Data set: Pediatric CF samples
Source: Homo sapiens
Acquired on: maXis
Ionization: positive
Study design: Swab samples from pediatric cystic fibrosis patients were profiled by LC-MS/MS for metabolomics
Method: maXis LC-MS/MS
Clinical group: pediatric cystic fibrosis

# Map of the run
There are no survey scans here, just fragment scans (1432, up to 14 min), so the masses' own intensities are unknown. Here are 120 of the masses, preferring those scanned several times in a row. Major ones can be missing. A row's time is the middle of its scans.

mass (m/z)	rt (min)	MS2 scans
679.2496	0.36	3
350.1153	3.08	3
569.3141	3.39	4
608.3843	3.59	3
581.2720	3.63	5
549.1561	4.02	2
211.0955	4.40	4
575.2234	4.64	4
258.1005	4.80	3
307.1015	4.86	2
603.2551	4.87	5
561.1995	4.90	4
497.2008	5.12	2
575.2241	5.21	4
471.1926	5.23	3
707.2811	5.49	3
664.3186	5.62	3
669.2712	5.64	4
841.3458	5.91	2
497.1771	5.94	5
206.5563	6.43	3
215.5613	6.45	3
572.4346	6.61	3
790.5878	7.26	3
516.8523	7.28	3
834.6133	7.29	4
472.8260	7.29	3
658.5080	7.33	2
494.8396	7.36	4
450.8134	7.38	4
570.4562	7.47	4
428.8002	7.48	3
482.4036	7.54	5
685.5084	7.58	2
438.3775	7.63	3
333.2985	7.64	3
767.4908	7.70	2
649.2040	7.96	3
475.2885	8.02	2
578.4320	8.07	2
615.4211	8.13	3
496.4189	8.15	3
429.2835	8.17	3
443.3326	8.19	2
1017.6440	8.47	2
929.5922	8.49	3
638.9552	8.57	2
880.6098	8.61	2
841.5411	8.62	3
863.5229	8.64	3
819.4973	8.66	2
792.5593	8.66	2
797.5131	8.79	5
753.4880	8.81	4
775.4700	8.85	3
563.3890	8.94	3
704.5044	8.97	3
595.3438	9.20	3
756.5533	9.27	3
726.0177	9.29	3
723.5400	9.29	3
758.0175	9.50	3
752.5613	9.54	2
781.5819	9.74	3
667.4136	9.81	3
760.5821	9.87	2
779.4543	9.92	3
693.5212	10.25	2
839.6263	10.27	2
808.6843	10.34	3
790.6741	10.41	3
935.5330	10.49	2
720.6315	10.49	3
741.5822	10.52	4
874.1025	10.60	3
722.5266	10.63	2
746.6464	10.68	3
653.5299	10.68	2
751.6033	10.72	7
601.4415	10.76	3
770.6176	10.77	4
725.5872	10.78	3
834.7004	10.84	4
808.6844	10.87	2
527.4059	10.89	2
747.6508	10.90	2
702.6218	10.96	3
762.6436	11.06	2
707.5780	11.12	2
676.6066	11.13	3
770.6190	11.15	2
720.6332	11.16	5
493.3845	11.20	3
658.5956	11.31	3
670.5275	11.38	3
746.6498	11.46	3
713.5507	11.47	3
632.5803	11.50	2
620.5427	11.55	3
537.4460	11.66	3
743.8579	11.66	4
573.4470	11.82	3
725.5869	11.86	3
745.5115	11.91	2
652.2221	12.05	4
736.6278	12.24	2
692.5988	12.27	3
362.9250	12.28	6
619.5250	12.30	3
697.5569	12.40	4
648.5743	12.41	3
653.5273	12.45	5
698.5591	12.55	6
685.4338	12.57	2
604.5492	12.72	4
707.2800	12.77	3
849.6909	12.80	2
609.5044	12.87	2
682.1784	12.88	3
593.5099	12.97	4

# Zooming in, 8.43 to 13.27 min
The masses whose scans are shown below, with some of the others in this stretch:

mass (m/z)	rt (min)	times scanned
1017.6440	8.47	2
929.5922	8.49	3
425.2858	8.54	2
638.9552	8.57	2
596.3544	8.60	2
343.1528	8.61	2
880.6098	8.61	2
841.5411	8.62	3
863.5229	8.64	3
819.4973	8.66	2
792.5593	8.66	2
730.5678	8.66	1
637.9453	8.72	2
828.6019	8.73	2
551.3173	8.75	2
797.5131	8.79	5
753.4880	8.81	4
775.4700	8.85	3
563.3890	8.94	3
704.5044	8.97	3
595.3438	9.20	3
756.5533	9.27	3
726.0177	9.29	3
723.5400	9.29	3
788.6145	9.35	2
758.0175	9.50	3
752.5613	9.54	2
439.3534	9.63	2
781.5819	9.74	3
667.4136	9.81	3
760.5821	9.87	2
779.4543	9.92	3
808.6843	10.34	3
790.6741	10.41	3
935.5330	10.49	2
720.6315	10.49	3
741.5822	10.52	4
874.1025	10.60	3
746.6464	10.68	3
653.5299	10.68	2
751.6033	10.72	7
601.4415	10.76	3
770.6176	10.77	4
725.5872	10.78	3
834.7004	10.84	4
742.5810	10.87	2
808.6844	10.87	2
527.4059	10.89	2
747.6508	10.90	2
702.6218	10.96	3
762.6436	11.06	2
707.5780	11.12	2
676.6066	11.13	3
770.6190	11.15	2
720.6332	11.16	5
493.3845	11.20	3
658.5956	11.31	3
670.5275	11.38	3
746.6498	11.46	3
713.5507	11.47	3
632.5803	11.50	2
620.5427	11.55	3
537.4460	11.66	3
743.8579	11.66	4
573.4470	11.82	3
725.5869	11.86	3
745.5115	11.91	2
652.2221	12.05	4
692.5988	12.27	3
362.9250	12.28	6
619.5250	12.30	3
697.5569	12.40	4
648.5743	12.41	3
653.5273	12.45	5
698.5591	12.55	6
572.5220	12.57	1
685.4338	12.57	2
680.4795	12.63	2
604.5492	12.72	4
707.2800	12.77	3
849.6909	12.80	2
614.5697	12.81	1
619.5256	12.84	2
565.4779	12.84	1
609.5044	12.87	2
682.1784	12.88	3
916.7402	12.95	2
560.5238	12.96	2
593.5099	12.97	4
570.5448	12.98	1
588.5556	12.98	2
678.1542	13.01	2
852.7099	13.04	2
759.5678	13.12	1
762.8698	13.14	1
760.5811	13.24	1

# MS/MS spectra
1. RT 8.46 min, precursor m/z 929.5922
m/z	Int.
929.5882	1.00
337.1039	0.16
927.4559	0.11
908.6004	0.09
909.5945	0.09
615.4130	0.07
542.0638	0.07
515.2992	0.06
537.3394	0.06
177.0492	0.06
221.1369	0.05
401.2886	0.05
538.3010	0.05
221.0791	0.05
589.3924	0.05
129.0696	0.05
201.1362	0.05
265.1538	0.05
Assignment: Small ions: 129.0696 C10H9+.

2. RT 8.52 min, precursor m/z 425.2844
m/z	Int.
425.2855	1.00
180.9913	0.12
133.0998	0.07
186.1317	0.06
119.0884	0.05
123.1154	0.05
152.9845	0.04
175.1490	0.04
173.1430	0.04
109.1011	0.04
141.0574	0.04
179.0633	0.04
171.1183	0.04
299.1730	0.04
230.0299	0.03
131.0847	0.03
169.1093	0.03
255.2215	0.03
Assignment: Ion formula probably C22H42NaO6+. A better scan would help confirm this.

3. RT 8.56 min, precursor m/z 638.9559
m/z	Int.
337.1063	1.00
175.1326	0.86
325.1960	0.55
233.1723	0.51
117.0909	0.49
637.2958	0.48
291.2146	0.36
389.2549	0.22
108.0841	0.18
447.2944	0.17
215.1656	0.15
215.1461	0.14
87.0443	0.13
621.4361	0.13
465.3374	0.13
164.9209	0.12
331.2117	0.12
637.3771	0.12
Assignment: Small ions: 117.0909 C6H13O2+, 87.0443 C4H7O2+.

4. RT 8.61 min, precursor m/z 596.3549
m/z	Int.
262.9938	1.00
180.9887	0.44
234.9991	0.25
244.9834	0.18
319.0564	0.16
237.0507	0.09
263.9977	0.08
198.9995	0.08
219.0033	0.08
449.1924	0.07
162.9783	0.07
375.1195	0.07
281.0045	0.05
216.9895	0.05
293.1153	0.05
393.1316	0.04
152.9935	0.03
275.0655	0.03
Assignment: Ion formula probably C28H55NO10P+.
Fragment ions: 162.9783: C4H4O5P+; 180.9887: C4H6O6P+; 198.9995: C4H8O7P+; 216.9895: C7H6O6P+; 234.9991: C7H8O7P+; 237.0507: C8H14O6P+; 244.9834: C8H6O7P+; 262.9938: C8H8O8P+; 281.0045: C8H10O9P+; 319.0564: C12H16O8P+

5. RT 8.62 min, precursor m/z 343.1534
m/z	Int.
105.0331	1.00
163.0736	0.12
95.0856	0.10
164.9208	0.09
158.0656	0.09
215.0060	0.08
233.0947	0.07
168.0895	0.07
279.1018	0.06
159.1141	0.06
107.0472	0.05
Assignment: Tentatively Di(propylene glycol) dibenzoate, CC(COCC(C)OC(=O)c1ccccc1)OC(=O)c1ccccc1 (C20H22O5, [M+H]+).
Structure candidates for C20H22O5 [M+H]+, most likely first: Di(propylene glycol) dibenzoate, CC(COCC(C)OC(=O)c1ccccc1)OC(=O)c1ccccc1 (0.51); 2-(2-benzoyloxypropoxy)propyl benzoate, CC(COC(=O)c1ccccc1)OCC(C)OC(=O)c1ccccc1 (0.13); 3-(2-benzoyloxypropoxy)propyl benzoate, CC(COCCCOC(=O)c1ccccc1)OC(=O)c1ccccc1 (0.09); not listed (0.27)
Fragment ions: 95.0856: C7H11+; 105.0331: C7H5O+; 233.0947: C17H13O+; 279.1018: C18H15O3+

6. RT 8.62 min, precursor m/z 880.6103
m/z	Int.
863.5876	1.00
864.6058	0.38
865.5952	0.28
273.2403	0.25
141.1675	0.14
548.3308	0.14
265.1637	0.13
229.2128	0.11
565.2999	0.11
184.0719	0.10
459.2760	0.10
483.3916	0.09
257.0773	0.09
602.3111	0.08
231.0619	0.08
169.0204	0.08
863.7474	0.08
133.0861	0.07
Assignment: Small ions: 133.0861 C6H13O3+.

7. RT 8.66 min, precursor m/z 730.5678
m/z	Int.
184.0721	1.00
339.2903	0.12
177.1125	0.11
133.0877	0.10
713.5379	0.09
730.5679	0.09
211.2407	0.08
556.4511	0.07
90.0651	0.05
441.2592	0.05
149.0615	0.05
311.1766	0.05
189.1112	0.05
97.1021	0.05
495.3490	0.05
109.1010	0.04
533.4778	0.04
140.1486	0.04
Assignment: The ion is best explained as C41H81NO7P+.
Fragment ions: 109.1010: C8H13+; 184.0721: C5H15NO4P+; 189.1112: C9H17O4+; 211.2407: C15H31+; 311.1766: C17H28O3P+; 339.2903: C24H37N+•; 730.5679: C41H81NO7P+ precursor

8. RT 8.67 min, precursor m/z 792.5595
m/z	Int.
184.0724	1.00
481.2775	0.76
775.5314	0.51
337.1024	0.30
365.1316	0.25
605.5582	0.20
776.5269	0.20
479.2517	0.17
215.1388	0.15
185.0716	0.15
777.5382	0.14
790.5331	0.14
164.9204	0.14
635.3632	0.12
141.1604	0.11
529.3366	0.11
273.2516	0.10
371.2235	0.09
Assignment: Losses from the precursor: NH3 to 775.5314.

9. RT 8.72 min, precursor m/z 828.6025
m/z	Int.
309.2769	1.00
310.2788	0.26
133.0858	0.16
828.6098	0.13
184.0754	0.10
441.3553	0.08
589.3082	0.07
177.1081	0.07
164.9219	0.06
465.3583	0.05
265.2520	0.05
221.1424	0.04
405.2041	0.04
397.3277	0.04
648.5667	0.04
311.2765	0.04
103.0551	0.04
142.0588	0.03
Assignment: [M+NH4]+ of C42H82O14; a weak lead is CCCCCCCCC=CCCCCCCCC(=O)OCCOCCOCCOCCOCCOCCOCCOCCOCCOCCOCCOCCO or something close to it. A better scan would help confirm this.
Fragment ions: 133.0858: C6H13O3+; 184.0754: C12H10NO+; 265.2520: C18H33O+; 309.2769: C20H37O2+; 441.3553: C26H49O5+; 828.6098: C42H86NO14+ precursor

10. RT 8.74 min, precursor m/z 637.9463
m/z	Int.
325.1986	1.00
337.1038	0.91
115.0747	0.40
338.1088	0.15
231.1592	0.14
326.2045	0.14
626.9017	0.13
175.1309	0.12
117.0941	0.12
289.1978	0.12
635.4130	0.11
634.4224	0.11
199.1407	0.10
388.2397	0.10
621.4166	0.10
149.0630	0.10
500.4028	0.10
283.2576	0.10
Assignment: No annotation.

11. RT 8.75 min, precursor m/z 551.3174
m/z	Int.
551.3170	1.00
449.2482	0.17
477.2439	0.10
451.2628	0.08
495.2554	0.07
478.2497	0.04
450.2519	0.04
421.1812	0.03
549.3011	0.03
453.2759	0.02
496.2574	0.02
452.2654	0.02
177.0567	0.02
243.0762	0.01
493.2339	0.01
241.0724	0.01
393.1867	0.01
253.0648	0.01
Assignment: Likely formula C28H48O9 ([M+Na]+, ion C28H48NaO9+). This ion alone may not settle the call.
Fragment ions: 393.1867: C19H30NaO7+; 421.1812: C20H30NaO8+; 449.2482: C23H38NaO7+; 477.2439: C24H38NaO8+ (loss of C4H10O); 495.2554: C24H40NaO9+ (loss of C4H8); 551.3170: C28H48NaO9+ precursor

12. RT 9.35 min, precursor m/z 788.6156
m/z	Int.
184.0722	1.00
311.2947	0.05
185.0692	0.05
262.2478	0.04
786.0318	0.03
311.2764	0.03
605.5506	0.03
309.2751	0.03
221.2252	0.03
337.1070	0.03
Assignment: PC 36:1, C44H86NO8P, [M+H]+; phosphatidylcholine by its class-specific fragments. Only the total of carbons and double bonds is known.
Fragment ions: 184.0722: C5H15NO4P+; 311.2947: C20H39O2+

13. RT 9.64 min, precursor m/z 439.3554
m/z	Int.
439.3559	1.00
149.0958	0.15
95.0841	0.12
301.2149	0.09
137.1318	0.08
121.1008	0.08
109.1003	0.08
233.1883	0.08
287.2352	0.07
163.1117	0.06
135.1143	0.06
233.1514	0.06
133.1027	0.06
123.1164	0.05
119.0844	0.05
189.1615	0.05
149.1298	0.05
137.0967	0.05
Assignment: Likely formula C30H46O2 ([M+H]+, ion C30H47O2+). Class: Prenol lipids.
Fragment ions: 109.1003: C8H13+; 119.0844: C9H11+; 121.1008: C9H13+; 123.1164: C9H15+; 137.0967: C9H13O+; 137.1318: C10H17+; 149.0958: C10H13O+; 163.1117: C11H15O+; 233.1883: C16H25O+; 287.2352: C20H31O+; 301.2149: C20H29O2+; 439.3559: C30H47O2+ precursor

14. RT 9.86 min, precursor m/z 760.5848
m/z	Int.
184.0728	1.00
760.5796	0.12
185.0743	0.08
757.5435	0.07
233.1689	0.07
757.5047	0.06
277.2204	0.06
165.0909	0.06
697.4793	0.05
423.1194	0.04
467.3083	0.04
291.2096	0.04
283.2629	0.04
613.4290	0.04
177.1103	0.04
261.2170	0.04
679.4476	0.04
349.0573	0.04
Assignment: Level 3: PC 34:1 | C42H82NO8P | [M+H]+.
Fragment ions: 165.0909: C10H13O2+; 184.0728: C5H15NO4P+; 283.2629: C18H35O2+; 291.2096: C22H27+; 760.5796: C42H83NO8P+ precursor

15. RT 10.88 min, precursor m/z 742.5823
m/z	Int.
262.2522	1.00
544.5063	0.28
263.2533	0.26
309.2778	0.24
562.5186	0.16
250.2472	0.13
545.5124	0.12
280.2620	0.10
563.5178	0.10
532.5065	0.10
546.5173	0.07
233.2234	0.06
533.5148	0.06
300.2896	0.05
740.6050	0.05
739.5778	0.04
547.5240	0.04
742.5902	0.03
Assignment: Likely formula C42H79NO9 ([M+H]+, ion C42H80NO9+). Class: Sphingolipids.
Fragment ions: 262.2522: C18H32N+; 280.2620: C18H34NO+; 300.2896: C18H38NO2+; 309.2778: C20H37O2+; 532.5065: C35H66NO2+; 544.5063: C36H66NO2+; 547.5240: C40H67+; 562.5186: C36H68NO3+; 563.5178: C40H67O+

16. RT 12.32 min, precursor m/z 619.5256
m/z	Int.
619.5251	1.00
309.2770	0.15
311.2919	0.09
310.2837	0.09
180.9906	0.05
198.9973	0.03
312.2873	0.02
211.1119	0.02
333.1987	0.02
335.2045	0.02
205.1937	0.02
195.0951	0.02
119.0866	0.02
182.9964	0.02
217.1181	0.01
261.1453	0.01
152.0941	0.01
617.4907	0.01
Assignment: Likely formula C37H72O5 ([M+Na]+, ion C37H72NaO5+). This ion alone may not settle the call.
Fragment ions: 205.1937: C15H25+; 311.2919: C20H39O2+; 619.5251: C37H72NaO5+ precursor

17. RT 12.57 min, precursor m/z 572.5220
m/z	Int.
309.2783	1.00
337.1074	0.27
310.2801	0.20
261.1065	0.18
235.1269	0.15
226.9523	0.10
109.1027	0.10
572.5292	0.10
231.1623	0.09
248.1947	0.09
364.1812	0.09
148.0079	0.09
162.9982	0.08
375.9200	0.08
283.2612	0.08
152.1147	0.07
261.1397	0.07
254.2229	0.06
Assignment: Ion formula probably C34H70NO5+.

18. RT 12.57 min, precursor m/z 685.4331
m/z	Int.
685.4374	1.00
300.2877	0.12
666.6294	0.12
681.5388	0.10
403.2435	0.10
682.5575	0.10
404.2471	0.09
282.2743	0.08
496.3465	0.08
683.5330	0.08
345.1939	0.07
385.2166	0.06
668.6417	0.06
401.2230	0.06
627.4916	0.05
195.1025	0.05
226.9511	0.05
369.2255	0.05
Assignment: Composition C42H63NaO4P+; not identified further. This ion alone may not settle the call.

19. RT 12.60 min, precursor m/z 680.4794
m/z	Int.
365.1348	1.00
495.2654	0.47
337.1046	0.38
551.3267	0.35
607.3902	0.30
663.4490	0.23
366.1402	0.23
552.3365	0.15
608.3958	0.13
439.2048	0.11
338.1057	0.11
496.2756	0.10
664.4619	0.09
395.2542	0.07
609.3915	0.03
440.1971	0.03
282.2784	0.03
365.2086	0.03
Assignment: Ion formula probably C42H67NO4P+. A better scan would help confirm this.

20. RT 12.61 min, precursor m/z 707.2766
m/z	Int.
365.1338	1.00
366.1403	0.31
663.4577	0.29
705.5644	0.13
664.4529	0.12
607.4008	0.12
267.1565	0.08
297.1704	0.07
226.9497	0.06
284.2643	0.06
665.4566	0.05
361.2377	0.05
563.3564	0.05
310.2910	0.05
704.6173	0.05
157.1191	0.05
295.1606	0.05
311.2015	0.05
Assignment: Ion formula probably C40H44NaO10+. A better scan would help confirm this.
Fragment ions: 267.1565: C13H24NaO4+; 361.2377: C22H33O4+; 365.1338: C20H22NaO5+; 366.1403: C29H18+•

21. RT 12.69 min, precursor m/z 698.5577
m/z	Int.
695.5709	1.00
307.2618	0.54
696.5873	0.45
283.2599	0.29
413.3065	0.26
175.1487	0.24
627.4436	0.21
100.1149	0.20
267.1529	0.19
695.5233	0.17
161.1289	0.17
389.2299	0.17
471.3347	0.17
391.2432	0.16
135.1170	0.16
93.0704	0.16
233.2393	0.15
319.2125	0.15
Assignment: Small ions: 135.1170 C10H15+, 93.0704 C7H9+.

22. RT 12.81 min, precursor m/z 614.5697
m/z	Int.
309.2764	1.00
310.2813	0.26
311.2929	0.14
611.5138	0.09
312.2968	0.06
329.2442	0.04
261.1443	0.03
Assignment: Likely formula C37H72O5 ([M+NH4]+, ion C37H76NO5+).
Fragment ions: 309.2764: C20H37O2+; 311.2929: C20H39O2+

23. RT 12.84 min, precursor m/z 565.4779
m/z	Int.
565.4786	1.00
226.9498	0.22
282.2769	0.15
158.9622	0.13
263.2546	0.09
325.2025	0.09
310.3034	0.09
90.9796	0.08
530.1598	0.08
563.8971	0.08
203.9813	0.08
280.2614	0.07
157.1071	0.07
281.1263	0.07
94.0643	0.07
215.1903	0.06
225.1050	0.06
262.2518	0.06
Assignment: Ion formula probably C33H66NaO5+. This ion alone may not settle the call.

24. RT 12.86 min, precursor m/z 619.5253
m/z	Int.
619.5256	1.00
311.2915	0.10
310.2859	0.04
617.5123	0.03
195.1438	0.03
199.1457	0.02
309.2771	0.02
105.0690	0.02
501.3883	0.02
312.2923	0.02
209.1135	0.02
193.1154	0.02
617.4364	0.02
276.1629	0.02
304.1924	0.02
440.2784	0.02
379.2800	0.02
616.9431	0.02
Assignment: Appears at about the same time as scan 22, and the two masses fit one molecule, C37H72O5, as [M+NH4]+ there and [M+Na]+ here. From this scan alone: Ion formula probably C39H71O5+. A better scan would help confirm this.

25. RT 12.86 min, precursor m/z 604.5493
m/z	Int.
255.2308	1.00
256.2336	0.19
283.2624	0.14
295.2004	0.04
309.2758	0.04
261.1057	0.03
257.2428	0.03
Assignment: Ion formula probably C35H74NO6+.
Structure candidates for C35H70O6 [M+NH4]+, most likely first: CCCCCCCCCCCCCOCCOCCOCCOCCOC(=O)CCCCCCCCCCCCC (in silico) (0.17); not listed (0.83)
Fragment ions: 255.2308: C16H31O2+; 283.2624: C18H35O2+

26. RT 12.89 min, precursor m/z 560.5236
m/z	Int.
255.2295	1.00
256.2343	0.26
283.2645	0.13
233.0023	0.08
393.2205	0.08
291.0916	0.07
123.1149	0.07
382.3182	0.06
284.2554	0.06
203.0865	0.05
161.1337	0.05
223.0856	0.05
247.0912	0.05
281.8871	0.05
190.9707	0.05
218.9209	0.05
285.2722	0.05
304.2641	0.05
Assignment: Composition C33H70NO5+; not identified further. A better scan would help confirm this.

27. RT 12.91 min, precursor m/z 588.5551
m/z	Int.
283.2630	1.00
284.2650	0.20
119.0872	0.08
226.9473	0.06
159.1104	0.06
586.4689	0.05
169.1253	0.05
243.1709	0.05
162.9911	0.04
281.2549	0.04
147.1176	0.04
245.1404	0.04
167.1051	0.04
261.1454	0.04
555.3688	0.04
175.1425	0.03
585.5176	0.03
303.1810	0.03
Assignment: Likely formula C35H70O5 ([M+NH4]+, ion C35H74NO5+). A better scan would help confirm this.
Structure candidates for C35H70O5 [M+NH4]+, most likely first: 2-[2-(2-tridecoxyethoxy)ethoxy]ethyl hexadecanoate, CCCCCCCCCCCCCCCC(=O)OCCOCCOCCOCCCCCCCCCCCCC (0.42); not listed (0.58)
Fragment ions: 283.2630: C18H35O2+

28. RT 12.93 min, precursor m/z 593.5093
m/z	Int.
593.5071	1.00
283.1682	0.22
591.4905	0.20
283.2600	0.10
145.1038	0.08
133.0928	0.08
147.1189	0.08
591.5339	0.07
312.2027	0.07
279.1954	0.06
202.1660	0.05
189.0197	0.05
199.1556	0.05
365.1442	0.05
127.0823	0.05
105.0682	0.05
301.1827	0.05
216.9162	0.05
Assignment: Appears at about the same time as scan 27, and together they fit one molecule, C35H70O5, as [M+NH4]+ there and [M+Na]+ here. The ion is then C35H70NaO5+.

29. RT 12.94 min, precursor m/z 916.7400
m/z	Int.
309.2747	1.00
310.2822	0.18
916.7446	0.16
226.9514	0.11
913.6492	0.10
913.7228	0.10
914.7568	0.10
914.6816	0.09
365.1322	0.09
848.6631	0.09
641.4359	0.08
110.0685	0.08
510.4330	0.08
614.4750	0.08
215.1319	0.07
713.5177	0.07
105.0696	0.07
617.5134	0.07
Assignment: Ion formula probably C59H98NO6+. A better scan would help confirm this. Some main peaks are unassigned, so the spectrum may be mixed.

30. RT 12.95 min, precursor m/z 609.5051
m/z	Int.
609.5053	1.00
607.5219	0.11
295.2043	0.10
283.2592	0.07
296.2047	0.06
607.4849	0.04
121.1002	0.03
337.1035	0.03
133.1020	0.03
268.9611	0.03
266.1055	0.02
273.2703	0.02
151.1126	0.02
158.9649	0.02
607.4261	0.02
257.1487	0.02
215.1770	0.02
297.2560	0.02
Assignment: Small ions: 121.1002 C9H13+.

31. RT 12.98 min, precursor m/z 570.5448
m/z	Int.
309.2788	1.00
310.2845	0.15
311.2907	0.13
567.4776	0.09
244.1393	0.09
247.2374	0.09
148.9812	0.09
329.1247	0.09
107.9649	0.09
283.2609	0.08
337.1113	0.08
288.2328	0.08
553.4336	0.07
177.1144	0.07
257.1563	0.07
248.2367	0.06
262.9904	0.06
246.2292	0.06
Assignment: Ion formula probably C35H72NO4+.
Structure candidates for C35H68O4 [M+NH4]+, most likely first: 5-heptadecanoyloxyoctadecanoic acid, CCCCCCCCCCCCCCCCC(=O)OC(CCCCCCCCCCCCC)CCCC(=O)O (0.04); 3-heptadecanoyloxyoctadecanoic acid, CCCCCCCCCCCCCCCCC(=O)OC(CCCCCCCCCCCCCCC)CC(=O)O (0.04); 4-heptadecanoyloxyoctadecanoic acid, CCCCCCCCCCCCCCCCC(=O)OC(CCCCCCCCCCCCCC)CCC(=O)O (0.04); 12-heptadecanoyloxyoctadecanoic acid, CCCCCCCCCCCCCCCCC(=O)OC(CCCCCC)CCCCCCCCCCC(=O)O (0.04); not listed (0.84)
Fragment ions: 248.2367: C17H30N+; 283.2609: C18H35O2+; 309.2788: C20H37O2+

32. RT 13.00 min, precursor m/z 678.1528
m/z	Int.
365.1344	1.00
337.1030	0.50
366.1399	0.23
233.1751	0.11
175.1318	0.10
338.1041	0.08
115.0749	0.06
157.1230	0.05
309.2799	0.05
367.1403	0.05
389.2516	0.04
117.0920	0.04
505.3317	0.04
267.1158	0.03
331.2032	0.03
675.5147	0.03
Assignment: Tentative formulas, best first: C30H29N3NaO14+, score 0.09.

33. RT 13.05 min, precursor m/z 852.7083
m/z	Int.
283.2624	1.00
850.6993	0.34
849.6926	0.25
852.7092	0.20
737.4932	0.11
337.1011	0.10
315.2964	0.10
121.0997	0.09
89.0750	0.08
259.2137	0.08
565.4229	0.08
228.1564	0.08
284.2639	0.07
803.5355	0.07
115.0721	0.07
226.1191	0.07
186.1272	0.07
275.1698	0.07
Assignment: Ion formula probably C54H94NO6+.
Fragment ions: 186.1272: C13H16N+; 283.2624: C18H35O2+; 565.4229: C37H57O4+; 852.7092: C54H94NO6+ precursor

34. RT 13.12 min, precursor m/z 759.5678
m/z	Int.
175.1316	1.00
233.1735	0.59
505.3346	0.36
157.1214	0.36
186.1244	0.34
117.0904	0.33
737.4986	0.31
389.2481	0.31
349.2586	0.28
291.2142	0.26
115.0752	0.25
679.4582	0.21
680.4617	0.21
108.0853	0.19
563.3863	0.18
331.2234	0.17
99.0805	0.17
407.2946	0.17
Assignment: Small ions: 115.0752 C6H11O2+, 99.0805 C6H11O+.

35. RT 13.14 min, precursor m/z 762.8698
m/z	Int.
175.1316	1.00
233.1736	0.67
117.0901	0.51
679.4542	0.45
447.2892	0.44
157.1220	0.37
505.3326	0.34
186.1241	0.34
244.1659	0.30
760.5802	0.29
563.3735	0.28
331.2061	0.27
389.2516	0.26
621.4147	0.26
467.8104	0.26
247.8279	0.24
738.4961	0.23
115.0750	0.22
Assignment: Small ions: 157.1220 C9H17O2+, 115.0750 C6H11O2+.

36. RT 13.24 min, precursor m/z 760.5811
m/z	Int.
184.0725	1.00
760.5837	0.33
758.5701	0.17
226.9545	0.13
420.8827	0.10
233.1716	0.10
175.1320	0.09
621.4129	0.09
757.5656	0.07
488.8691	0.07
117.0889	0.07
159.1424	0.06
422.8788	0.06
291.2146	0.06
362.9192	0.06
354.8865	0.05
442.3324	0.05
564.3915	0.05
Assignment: Lipid: PC 34:1 (C42H82NO8P, [M+H]+).
Fragment ions: 175.1320: C9H19O3+; 184.0725: C5H15NO4P+; 291.2146: C15H31O5+; 760.5837: C42H83NO8P+ precursor

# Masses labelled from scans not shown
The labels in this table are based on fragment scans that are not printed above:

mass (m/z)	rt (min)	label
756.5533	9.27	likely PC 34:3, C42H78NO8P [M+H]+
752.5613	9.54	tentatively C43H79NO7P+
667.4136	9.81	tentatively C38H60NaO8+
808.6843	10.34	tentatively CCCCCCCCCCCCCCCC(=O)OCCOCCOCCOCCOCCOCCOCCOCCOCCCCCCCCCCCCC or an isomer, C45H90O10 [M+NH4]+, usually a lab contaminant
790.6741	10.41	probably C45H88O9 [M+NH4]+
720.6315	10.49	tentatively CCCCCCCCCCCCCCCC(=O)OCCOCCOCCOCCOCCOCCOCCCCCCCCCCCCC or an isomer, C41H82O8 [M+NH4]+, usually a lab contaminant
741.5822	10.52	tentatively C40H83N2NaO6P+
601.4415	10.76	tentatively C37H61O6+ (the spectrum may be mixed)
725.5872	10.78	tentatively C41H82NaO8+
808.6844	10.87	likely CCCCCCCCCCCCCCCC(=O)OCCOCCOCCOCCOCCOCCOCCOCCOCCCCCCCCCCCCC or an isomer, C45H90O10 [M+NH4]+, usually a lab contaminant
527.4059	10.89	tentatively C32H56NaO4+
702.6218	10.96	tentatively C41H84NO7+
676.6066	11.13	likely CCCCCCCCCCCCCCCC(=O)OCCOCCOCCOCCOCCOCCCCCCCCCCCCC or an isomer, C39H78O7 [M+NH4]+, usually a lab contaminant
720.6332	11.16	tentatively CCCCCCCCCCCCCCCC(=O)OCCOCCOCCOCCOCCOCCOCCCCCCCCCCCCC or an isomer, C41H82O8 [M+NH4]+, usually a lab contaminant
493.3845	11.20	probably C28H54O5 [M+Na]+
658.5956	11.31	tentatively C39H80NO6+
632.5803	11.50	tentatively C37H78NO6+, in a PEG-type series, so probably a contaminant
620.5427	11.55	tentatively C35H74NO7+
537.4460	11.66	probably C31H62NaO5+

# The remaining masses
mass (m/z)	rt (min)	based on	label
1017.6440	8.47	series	likely an ethoxylated polymer, in a series 44.026 Da apart in neutral mass
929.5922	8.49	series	likely an ethoxylated polymer, in a series 44.026 Da apart in neutral mass
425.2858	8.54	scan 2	tentatively C22H42NaO6+
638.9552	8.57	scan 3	unknown
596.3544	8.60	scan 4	tentatively C28H55NO10P+
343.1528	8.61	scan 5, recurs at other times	tentatively Di(propylene glycol) dibenzoate, C20H22O5 [M+H]+, usually a lab contaminant (perhaps background, or a peak's tail)
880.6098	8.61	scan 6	unknown
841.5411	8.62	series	likely an ethoxylated polymer, in a series 44.026 Da apart in neutral mass
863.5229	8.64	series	likely an ethoxylated polymer, in a series 44.026 Da apart in neutral mass
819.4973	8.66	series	likely an ethoxylated polymer, in a series 44.026 Da apart in neutral mass
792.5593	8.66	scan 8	unknown
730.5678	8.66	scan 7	C41H81NO7P+
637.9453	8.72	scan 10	unknown
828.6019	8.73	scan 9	tentatively CCCCCCCCC=CCCCCCCCC(=O)OCCOCCOCCOCCOCCOCCOCCOCCOCCOCCOCCOCCO or an isomer, C42H82O14 [M+NH4]+, usually a lab contaminant
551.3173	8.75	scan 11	probably C28H48O9 [M+Na]+
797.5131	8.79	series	likely an ethoxylated polymer, in a series 44.026 Da apart in neutral mass
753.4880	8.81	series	likely an ethoxylated polymer, in a series 44.026 Da apart in neutral mass
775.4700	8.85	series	likely an ethoxylated polymer, in a series 44.026 Da apart in neutral mass
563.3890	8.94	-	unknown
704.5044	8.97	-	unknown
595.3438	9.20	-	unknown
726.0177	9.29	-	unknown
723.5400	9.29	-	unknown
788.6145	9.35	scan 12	PC 36:1, C44H86NO8P [M+H]+
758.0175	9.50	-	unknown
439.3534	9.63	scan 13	probably C30H46O2 [M+H]+
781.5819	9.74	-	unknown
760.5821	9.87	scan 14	PC 34:1, C42H82NO8P [M+H]+
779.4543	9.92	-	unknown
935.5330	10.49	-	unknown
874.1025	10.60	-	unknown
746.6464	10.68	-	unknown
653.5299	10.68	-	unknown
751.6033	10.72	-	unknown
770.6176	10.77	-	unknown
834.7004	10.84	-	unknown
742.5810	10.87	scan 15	probably C42H79NO9 [M+H]+
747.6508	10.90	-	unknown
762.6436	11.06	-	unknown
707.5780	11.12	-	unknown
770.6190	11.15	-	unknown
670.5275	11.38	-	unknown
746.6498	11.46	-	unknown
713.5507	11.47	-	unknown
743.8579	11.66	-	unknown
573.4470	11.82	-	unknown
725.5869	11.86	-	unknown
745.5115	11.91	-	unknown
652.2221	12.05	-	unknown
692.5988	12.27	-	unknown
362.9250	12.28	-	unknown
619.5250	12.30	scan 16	probably C37H72O5 [M+Na]+
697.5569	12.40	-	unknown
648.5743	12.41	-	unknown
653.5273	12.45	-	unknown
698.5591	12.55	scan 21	unknown
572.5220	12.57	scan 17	tentatively C34H70NO5+
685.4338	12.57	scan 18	probably C42H63NaO4P+
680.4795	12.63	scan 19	tentatively C42H67NO4P+
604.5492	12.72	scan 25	tentatively C35H74NO6+
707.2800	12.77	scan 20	tentatively C40H44NaO10+
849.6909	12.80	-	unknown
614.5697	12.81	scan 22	probably C37H72O5 [M+NH4]+
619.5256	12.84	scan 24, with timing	tentatively C39H71O5+, though it may just be [M+Na]+ of the molecule that gives 614.5697 (C37H72O5)
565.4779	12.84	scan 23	tentatively C33H66NaO5+
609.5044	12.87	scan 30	unknown
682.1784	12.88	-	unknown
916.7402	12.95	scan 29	tentatively C59H98NO6+ (the spectrum may be mixed)
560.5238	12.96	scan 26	probably C33H70NO5+
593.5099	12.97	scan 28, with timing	probably [M+Na]+ of the molecule that gives 588.5556 (C35H70O5)
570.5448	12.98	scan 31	tentatively C35H72NO4+
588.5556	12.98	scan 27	probably C35H70O5 [M+NH4]+
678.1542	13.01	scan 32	unknown
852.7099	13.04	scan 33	tentatively C54H94NO6+
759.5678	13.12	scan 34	unknown
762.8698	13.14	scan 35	unknown
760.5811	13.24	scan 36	PC 34:1, C42H82NO8P [M+H]+

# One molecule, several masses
- At 12.98 min, 2 masses probably come from one molecule, C35H70O5: 588.5556 [M+NH4]+ and 593.5099 [M+Na]+.